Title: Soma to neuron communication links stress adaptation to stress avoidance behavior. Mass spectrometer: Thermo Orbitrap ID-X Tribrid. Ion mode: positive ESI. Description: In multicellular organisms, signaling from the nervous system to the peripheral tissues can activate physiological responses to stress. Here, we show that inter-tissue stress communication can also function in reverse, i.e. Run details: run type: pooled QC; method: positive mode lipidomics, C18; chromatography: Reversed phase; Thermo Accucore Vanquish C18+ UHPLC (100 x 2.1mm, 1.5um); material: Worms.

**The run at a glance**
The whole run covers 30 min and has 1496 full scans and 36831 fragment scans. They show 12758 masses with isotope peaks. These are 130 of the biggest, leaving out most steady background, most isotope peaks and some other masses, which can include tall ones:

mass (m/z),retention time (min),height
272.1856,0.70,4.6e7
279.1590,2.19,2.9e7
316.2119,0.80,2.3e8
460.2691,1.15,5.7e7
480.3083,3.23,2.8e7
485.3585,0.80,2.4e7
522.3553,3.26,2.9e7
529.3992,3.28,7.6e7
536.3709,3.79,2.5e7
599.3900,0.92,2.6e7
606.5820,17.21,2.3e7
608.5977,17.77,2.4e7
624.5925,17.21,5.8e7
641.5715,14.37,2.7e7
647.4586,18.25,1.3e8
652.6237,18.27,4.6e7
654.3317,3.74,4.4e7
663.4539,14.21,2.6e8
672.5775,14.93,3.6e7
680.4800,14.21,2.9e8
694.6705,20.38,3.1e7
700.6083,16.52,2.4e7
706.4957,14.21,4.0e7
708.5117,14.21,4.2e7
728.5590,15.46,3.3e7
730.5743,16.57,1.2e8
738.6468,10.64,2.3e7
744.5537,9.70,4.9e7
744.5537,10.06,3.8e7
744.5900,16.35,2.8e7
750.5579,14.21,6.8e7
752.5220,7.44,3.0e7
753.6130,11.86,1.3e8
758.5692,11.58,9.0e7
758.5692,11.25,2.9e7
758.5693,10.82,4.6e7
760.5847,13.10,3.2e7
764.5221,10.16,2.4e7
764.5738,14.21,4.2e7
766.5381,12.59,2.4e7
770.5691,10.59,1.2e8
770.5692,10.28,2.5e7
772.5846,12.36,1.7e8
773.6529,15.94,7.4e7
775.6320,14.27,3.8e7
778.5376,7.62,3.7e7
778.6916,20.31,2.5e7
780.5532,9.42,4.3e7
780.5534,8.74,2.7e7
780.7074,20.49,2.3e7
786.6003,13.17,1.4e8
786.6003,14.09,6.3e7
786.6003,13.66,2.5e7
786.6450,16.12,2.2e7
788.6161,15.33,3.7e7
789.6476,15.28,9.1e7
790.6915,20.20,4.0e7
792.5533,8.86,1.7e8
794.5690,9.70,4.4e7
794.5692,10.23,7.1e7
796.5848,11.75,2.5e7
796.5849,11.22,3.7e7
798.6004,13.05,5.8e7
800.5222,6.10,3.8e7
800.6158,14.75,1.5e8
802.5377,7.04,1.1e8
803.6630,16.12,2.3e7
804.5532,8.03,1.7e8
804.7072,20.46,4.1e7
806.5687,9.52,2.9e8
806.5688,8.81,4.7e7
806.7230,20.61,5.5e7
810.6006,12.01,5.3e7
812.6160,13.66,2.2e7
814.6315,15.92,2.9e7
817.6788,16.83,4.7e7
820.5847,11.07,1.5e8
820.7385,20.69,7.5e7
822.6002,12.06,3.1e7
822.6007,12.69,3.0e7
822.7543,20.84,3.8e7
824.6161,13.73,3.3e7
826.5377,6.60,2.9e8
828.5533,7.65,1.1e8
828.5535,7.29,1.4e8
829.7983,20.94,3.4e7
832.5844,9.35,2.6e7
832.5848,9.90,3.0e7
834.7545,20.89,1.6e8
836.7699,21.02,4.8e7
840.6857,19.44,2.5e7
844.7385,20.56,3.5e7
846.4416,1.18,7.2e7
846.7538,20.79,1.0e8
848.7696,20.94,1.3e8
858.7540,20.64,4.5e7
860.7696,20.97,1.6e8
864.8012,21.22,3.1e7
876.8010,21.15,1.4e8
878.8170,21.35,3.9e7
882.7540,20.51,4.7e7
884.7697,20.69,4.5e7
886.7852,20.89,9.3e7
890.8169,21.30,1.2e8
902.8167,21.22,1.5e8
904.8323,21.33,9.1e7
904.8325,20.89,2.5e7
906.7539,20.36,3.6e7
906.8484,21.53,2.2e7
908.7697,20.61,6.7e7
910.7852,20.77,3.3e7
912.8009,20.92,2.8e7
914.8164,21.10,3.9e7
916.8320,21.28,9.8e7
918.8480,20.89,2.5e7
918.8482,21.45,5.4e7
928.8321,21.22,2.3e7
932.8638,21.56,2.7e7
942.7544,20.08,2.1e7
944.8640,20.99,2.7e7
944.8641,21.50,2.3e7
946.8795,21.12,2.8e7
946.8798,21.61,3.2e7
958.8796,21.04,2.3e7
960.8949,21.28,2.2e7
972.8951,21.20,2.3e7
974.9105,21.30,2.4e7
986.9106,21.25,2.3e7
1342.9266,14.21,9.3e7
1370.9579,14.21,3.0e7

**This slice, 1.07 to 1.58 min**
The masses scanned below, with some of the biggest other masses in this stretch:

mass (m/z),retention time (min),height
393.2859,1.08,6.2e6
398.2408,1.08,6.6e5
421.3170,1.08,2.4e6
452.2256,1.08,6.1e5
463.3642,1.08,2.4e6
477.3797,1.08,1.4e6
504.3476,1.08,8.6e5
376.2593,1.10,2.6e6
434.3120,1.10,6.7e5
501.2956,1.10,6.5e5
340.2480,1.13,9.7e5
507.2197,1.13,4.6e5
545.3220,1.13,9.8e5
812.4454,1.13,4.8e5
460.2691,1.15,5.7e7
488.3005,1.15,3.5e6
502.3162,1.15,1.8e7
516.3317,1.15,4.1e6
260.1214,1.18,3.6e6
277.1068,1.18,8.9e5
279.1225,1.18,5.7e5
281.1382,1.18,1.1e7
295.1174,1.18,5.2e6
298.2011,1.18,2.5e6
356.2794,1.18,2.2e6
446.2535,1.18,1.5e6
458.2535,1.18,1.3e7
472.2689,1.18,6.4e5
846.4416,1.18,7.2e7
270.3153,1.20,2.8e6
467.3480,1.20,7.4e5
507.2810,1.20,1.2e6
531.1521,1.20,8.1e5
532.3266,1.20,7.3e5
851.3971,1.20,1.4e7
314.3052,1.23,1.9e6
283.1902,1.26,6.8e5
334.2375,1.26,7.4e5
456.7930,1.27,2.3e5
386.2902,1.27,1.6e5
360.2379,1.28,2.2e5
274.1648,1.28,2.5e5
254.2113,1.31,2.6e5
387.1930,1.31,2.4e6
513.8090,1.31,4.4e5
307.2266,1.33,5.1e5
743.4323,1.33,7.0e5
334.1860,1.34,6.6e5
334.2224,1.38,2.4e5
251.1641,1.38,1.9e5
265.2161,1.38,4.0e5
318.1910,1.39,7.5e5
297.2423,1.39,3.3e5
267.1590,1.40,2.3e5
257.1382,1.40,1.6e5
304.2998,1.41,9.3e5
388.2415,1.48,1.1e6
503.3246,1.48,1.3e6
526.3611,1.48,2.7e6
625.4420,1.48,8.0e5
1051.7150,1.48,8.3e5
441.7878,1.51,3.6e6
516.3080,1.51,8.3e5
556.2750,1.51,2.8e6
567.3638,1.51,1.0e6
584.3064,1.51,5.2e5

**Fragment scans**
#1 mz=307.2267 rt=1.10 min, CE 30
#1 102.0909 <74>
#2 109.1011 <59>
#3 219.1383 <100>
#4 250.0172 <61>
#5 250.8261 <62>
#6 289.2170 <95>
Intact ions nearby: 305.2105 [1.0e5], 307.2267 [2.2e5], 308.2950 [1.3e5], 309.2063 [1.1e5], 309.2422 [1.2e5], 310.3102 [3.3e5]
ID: Tentatively Oxandrolone, CC12COC(=O)CC1CCC1C2CCC2(C)C1CCC2(C)O (C19H30O3, [M+H]+).

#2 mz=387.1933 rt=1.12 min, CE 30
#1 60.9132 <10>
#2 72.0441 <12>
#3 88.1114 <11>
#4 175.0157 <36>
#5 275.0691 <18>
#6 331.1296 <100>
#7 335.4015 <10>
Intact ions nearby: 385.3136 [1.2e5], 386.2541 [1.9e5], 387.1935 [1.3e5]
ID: Losses from the precursor: C4H8 to 331.1296. By mass alone: 72.0441 C3H6NO+.

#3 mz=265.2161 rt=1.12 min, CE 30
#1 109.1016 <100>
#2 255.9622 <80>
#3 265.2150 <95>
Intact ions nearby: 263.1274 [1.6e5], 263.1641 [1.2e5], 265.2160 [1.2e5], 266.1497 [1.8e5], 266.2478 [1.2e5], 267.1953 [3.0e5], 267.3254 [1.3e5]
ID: Best ion formula, uncertain: C17H29O2+. A better scan would help confirm this.

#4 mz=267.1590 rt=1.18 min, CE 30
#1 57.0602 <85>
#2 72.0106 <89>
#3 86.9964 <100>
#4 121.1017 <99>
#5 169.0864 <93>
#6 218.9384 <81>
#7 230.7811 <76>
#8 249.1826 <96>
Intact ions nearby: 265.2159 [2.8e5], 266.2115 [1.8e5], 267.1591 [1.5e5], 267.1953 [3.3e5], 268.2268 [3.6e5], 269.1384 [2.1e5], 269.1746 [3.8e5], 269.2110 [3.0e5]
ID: Losses from the precursor: C6H10O4 to 121.1017. Ion formula C15H23O4+; adduct and structure open. A better scan would help confirm this. Some main peaks are unassigned, so the spectrum may be mixed. The spectrum may be mixed.

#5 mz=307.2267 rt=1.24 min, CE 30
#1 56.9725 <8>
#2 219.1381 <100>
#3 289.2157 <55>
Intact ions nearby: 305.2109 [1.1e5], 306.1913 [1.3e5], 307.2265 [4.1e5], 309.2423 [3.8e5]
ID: Losses from the precursor: H2O to 289.2157. Ion formula C19H31O3+; adduct and structure open.

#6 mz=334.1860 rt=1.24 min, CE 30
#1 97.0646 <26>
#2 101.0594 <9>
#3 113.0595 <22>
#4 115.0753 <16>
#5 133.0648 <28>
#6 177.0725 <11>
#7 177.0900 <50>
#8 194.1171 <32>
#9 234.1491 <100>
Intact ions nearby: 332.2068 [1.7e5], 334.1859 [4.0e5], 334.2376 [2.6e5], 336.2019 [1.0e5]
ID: Ion formula C15H28NO7+; adduct and structure open. A better scan would help confirm this.

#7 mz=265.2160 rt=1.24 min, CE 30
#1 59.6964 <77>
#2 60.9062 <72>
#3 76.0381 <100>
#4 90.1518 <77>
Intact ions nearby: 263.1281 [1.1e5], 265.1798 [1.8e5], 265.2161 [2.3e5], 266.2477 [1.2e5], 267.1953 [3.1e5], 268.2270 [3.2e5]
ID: Best ion formula, uncertain: C17H29O2+. A better scan would help confirm this. Some main peaks are unassigned, so the spectrum may be mixed.

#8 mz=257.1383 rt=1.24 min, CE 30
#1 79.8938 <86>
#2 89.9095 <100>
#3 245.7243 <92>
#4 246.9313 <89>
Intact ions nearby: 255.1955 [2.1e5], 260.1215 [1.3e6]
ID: Best ion formula, uncertain: C13H21O5+. A better scan would help confirm this. Some main peaks are unassigned, so the spectrum may be mixed.

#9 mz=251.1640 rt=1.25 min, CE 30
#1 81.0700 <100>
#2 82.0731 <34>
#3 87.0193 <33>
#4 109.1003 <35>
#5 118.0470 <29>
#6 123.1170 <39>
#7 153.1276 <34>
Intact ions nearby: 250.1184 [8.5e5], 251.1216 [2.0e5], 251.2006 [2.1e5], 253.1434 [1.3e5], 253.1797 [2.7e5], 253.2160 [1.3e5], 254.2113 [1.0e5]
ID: Ion formula C15H23O3+; adduct and structure open.

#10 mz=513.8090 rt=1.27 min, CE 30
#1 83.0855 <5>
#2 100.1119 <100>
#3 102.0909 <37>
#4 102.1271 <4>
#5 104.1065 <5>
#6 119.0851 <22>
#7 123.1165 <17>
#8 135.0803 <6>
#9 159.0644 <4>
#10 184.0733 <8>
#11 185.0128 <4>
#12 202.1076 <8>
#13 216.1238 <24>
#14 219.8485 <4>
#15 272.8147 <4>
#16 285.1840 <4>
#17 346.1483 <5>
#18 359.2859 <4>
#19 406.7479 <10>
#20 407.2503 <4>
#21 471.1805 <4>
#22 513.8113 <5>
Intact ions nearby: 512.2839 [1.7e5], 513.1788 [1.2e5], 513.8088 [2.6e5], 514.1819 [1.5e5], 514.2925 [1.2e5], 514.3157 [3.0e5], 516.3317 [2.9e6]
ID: By mass alone: 135.0803 C9H11O+, 123.1165 C9H15+, 119.0851 C9H11+, 102.0909 C5H12NO+, 100.1119 C6H14N+. The spectrum may be mixed.

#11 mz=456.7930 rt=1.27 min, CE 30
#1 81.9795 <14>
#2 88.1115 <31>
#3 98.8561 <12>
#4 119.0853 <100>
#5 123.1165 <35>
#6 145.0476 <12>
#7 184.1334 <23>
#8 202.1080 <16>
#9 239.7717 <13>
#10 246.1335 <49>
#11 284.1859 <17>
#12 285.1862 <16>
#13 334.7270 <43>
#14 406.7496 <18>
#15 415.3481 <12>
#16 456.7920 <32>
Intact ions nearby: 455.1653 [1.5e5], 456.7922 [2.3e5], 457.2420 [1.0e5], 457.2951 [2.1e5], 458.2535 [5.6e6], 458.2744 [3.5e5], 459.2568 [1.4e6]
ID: By mass alone: 123.1165 C9H15+, 119.0853 C9H11+, 88.1115 C5H14N+. The spectrum may be mixed.

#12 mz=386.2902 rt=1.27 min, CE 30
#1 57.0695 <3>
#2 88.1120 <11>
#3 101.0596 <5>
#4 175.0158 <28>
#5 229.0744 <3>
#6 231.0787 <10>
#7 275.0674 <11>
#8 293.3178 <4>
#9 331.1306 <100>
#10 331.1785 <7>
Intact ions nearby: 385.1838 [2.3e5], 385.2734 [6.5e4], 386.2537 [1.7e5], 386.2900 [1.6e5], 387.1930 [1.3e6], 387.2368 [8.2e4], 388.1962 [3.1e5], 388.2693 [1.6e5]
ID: Best ion formula, uncertain: C21H40NO5+. This spectrum alone may not be enough to confirm it. Some main peaks are unassigned, so the spectrum may be mixed. The spectrum may be mixed.

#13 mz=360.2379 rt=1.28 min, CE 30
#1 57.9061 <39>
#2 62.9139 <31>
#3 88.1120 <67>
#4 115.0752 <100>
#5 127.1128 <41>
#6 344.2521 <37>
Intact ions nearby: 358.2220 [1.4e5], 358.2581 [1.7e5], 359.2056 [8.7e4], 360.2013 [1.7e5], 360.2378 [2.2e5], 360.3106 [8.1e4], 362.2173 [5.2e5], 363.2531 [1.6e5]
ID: Best ion formula, uncertain: C18H34NO6+. A better scan would help confirm this. The spectrum may be mixed.

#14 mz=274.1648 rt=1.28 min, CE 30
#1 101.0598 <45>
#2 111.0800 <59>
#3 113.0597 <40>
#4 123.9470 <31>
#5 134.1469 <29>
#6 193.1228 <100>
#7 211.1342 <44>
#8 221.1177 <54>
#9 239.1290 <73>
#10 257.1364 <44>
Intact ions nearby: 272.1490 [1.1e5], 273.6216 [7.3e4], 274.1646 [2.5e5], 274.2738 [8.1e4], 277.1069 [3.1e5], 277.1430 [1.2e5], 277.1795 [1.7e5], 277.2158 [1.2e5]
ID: Likely formula C13H20O5 ([M+NH4]+, ion C13H24NO5+).
Structure candidates for C13H20O5 [M+NH4]+, most likely first:
- CC1CC(C)(C2OC(=O)C(C)C(O)C2C)OC1=O 0.19
- CC(=O)C1(C)CC2(O)CC(C)(C(C)=O)OC2(C)O1 0.08
- not listed 0.73

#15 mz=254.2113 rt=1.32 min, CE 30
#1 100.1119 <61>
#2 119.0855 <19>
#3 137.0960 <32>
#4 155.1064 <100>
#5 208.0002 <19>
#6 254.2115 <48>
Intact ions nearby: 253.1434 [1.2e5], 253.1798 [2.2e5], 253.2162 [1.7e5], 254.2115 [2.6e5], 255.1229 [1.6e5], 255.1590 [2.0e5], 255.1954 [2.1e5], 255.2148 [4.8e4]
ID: Ion formula C15H28NO2+; adduct and structure open.

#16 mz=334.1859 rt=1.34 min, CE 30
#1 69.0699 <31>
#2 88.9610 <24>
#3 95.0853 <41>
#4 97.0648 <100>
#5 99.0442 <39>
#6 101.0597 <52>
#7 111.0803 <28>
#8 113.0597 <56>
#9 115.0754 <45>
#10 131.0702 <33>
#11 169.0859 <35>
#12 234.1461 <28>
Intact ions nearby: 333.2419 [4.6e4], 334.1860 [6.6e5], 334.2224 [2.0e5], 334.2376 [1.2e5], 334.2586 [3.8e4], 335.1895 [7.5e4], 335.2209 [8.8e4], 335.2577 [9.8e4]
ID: Ion formula C15H28NO7+; adduct and structure open.

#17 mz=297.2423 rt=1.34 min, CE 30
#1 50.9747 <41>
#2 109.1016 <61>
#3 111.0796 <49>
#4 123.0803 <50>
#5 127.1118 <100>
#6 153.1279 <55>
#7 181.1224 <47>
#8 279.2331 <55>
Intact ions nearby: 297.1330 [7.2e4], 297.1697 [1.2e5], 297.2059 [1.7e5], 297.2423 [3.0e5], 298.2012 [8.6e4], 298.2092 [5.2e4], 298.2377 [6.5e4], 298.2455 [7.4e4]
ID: Ion formula C18H33O3+; adduct and structure open.
Structure candidates for C18H32O3 [M+H]+, most likely first:
- octanoyl dec-9-enoate, C=CCCCCCCCC(=O)OC(=O)CCCCCCC 0.04
- 2-octanoyl-3-oxodecanal, CCCCCCCC(=O)C(C=O)C(=O)CCCCCCC 0.04
- not listed 0.92

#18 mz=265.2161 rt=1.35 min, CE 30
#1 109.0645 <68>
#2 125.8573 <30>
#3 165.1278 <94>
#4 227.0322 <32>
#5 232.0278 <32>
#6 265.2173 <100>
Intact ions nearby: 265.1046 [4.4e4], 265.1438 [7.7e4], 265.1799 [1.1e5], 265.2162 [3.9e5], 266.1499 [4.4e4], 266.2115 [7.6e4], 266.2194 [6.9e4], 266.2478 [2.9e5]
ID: Ion formula C17H29O2+; adduct and structure open.

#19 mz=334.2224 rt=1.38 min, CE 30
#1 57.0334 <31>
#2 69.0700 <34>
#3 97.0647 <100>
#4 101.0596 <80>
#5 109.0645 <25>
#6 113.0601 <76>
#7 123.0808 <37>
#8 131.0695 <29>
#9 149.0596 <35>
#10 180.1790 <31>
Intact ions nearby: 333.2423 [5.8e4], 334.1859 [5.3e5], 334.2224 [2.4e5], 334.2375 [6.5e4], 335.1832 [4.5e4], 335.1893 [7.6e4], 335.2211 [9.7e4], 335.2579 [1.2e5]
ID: Ion formula C16H32NO6+; adduct and structure open.

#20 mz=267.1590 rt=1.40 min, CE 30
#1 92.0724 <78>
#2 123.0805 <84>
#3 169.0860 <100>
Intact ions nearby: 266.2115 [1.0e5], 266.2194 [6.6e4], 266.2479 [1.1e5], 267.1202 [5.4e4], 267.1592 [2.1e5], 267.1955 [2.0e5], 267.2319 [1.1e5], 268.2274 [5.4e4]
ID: Ion formula C15H23O4+; adduct and structure open.

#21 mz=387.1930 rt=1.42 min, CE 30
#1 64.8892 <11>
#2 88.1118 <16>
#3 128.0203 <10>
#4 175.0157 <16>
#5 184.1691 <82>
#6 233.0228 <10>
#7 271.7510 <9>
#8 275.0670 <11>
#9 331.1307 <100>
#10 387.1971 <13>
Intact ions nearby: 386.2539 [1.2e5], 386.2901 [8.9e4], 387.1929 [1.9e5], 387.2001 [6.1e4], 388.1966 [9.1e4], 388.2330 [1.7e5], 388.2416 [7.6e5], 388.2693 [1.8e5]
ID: Losses from the precursor: C4H8 to 331.1307. By mass alone: 88.1118 C5H14N+. The spectrum may be mixed.

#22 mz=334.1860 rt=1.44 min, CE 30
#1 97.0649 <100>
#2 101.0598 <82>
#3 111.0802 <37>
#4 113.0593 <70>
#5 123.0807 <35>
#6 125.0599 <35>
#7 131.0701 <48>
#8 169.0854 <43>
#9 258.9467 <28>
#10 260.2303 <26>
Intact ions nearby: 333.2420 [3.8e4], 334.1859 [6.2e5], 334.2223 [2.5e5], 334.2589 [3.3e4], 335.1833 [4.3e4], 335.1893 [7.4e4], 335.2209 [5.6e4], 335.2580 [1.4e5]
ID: Ion formula C15H28NO7+; adduct and structure open.

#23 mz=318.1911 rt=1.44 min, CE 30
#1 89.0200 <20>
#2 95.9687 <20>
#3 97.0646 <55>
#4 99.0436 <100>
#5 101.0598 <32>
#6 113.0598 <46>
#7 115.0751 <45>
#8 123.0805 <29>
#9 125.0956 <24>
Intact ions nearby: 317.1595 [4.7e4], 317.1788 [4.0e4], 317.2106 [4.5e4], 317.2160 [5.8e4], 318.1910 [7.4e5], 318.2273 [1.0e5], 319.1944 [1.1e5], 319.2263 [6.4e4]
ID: Best ion formula, uncertain: C15H28NO6+.

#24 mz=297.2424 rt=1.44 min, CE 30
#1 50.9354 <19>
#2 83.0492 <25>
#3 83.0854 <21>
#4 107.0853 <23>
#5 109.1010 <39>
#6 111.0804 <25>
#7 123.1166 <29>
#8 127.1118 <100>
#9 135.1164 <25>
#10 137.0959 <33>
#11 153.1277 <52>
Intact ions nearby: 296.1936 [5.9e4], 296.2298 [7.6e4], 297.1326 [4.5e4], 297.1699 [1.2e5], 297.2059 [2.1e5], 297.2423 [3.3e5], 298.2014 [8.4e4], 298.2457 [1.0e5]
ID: Ion formula C18H33O3+; adduct and structure open.

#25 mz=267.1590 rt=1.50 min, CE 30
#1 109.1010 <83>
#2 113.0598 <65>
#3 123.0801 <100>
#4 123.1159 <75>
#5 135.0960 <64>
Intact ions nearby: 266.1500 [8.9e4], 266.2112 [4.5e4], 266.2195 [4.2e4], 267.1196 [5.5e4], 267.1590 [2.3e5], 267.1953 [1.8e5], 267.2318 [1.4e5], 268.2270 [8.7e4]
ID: Ion formula C15H23O4+; adduct and structure open.

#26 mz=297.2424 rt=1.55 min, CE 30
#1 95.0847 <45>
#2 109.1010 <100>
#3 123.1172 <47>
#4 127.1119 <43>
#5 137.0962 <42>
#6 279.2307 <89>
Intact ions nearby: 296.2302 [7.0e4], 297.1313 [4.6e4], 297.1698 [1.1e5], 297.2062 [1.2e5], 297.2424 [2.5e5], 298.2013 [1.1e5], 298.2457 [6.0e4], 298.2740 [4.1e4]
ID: Ion formula C18H33O3+; adduct and structure open.

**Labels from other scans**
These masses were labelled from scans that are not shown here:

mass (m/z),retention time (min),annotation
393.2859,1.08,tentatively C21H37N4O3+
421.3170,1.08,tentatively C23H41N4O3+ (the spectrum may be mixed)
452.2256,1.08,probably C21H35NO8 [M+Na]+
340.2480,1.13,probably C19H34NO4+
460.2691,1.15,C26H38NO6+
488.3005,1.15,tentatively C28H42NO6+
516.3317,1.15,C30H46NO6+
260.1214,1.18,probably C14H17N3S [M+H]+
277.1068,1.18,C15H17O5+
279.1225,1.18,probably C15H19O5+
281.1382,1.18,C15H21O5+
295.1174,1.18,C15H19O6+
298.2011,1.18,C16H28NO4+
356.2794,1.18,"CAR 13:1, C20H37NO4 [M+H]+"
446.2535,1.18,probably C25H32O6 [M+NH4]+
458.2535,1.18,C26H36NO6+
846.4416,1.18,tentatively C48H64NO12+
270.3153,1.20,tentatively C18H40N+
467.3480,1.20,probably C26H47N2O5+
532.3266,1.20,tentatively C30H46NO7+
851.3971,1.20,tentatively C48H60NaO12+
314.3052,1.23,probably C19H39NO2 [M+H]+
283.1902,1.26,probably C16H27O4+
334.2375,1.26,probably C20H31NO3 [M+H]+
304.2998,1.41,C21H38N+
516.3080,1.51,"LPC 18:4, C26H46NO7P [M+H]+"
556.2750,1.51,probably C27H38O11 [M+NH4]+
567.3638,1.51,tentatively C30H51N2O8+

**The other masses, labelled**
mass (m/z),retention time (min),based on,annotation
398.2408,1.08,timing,probably [M+Na]+ of the molecule that gives 393.2859 (tentatively C21H33N3O3)
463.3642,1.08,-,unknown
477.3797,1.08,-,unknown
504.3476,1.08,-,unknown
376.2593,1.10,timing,probably [M+H]+ of the molecule that gives 393.2859 (tentatively C21H33N3O3)
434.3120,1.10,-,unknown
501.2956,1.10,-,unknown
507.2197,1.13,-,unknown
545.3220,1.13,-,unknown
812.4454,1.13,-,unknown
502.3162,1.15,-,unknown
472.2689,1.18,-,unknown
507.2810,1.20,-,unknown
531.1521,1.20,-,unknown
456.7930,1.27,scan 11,unknown
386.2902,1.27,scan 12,tentatively C21H40NO5+ (the spectrum may be mixed)
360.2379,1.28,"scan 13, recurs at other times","tentatively C18H34NO6+ (the spectrum may be mixed) (perhaps background, or a peak's tail)"
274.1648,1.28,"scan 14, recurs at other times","probably C13H20O5 [M+NH4]+ (perhaps background, or a peak's tail)"
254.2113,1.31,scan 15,C15H28NO2+
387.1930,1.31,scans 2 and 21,unknown
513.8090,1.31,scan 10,unknown
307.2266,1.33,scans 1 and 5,"tentatively Oxandrolone, C19H30O3 [M+H]+"
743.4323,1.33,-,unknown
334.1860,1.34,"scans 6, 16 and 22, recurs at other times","probably C15H28NO7+ (perhaps background, or a peak's tail)"
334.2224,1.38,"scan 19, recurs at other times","C16H32NO6+ (perhaps background, or a peak's tail)"
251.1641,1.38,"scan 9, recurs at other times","C15H23O3+ (perhaps background, or a peak's tail)"
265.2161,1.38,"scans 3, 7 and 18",tentatively C17H29O2+
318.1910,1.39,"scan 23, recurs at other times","tentatively C15H28NO6+ (perhaps background, or a peak's tail)"
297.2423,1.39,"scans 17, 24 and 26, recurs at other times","C18H33O3+ (perhaps background, or a peak's tail)"
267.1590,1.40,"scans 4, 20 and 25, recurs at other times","probably C15H23O4+ (the spectrum may be mixed) (perhaps background, or a peak's tail)"
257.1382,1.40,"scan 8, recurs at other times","tentatively C13H21O5+ (the spectrum may be mixed) (perhaps background, or a peak's tail)"
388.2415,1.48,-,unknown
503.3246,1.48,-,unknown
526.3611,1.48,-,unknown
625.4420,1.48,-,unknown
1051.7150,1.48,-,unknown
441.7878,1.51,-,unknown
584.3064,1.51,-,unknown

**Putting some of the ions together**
- At 1.08 min, 3 masses probably come from one molecule, C21H33N3O3: 393.2859 [M+NH4]+, 376.2593 [M+H]+ and 398.2408 [M+Na]+.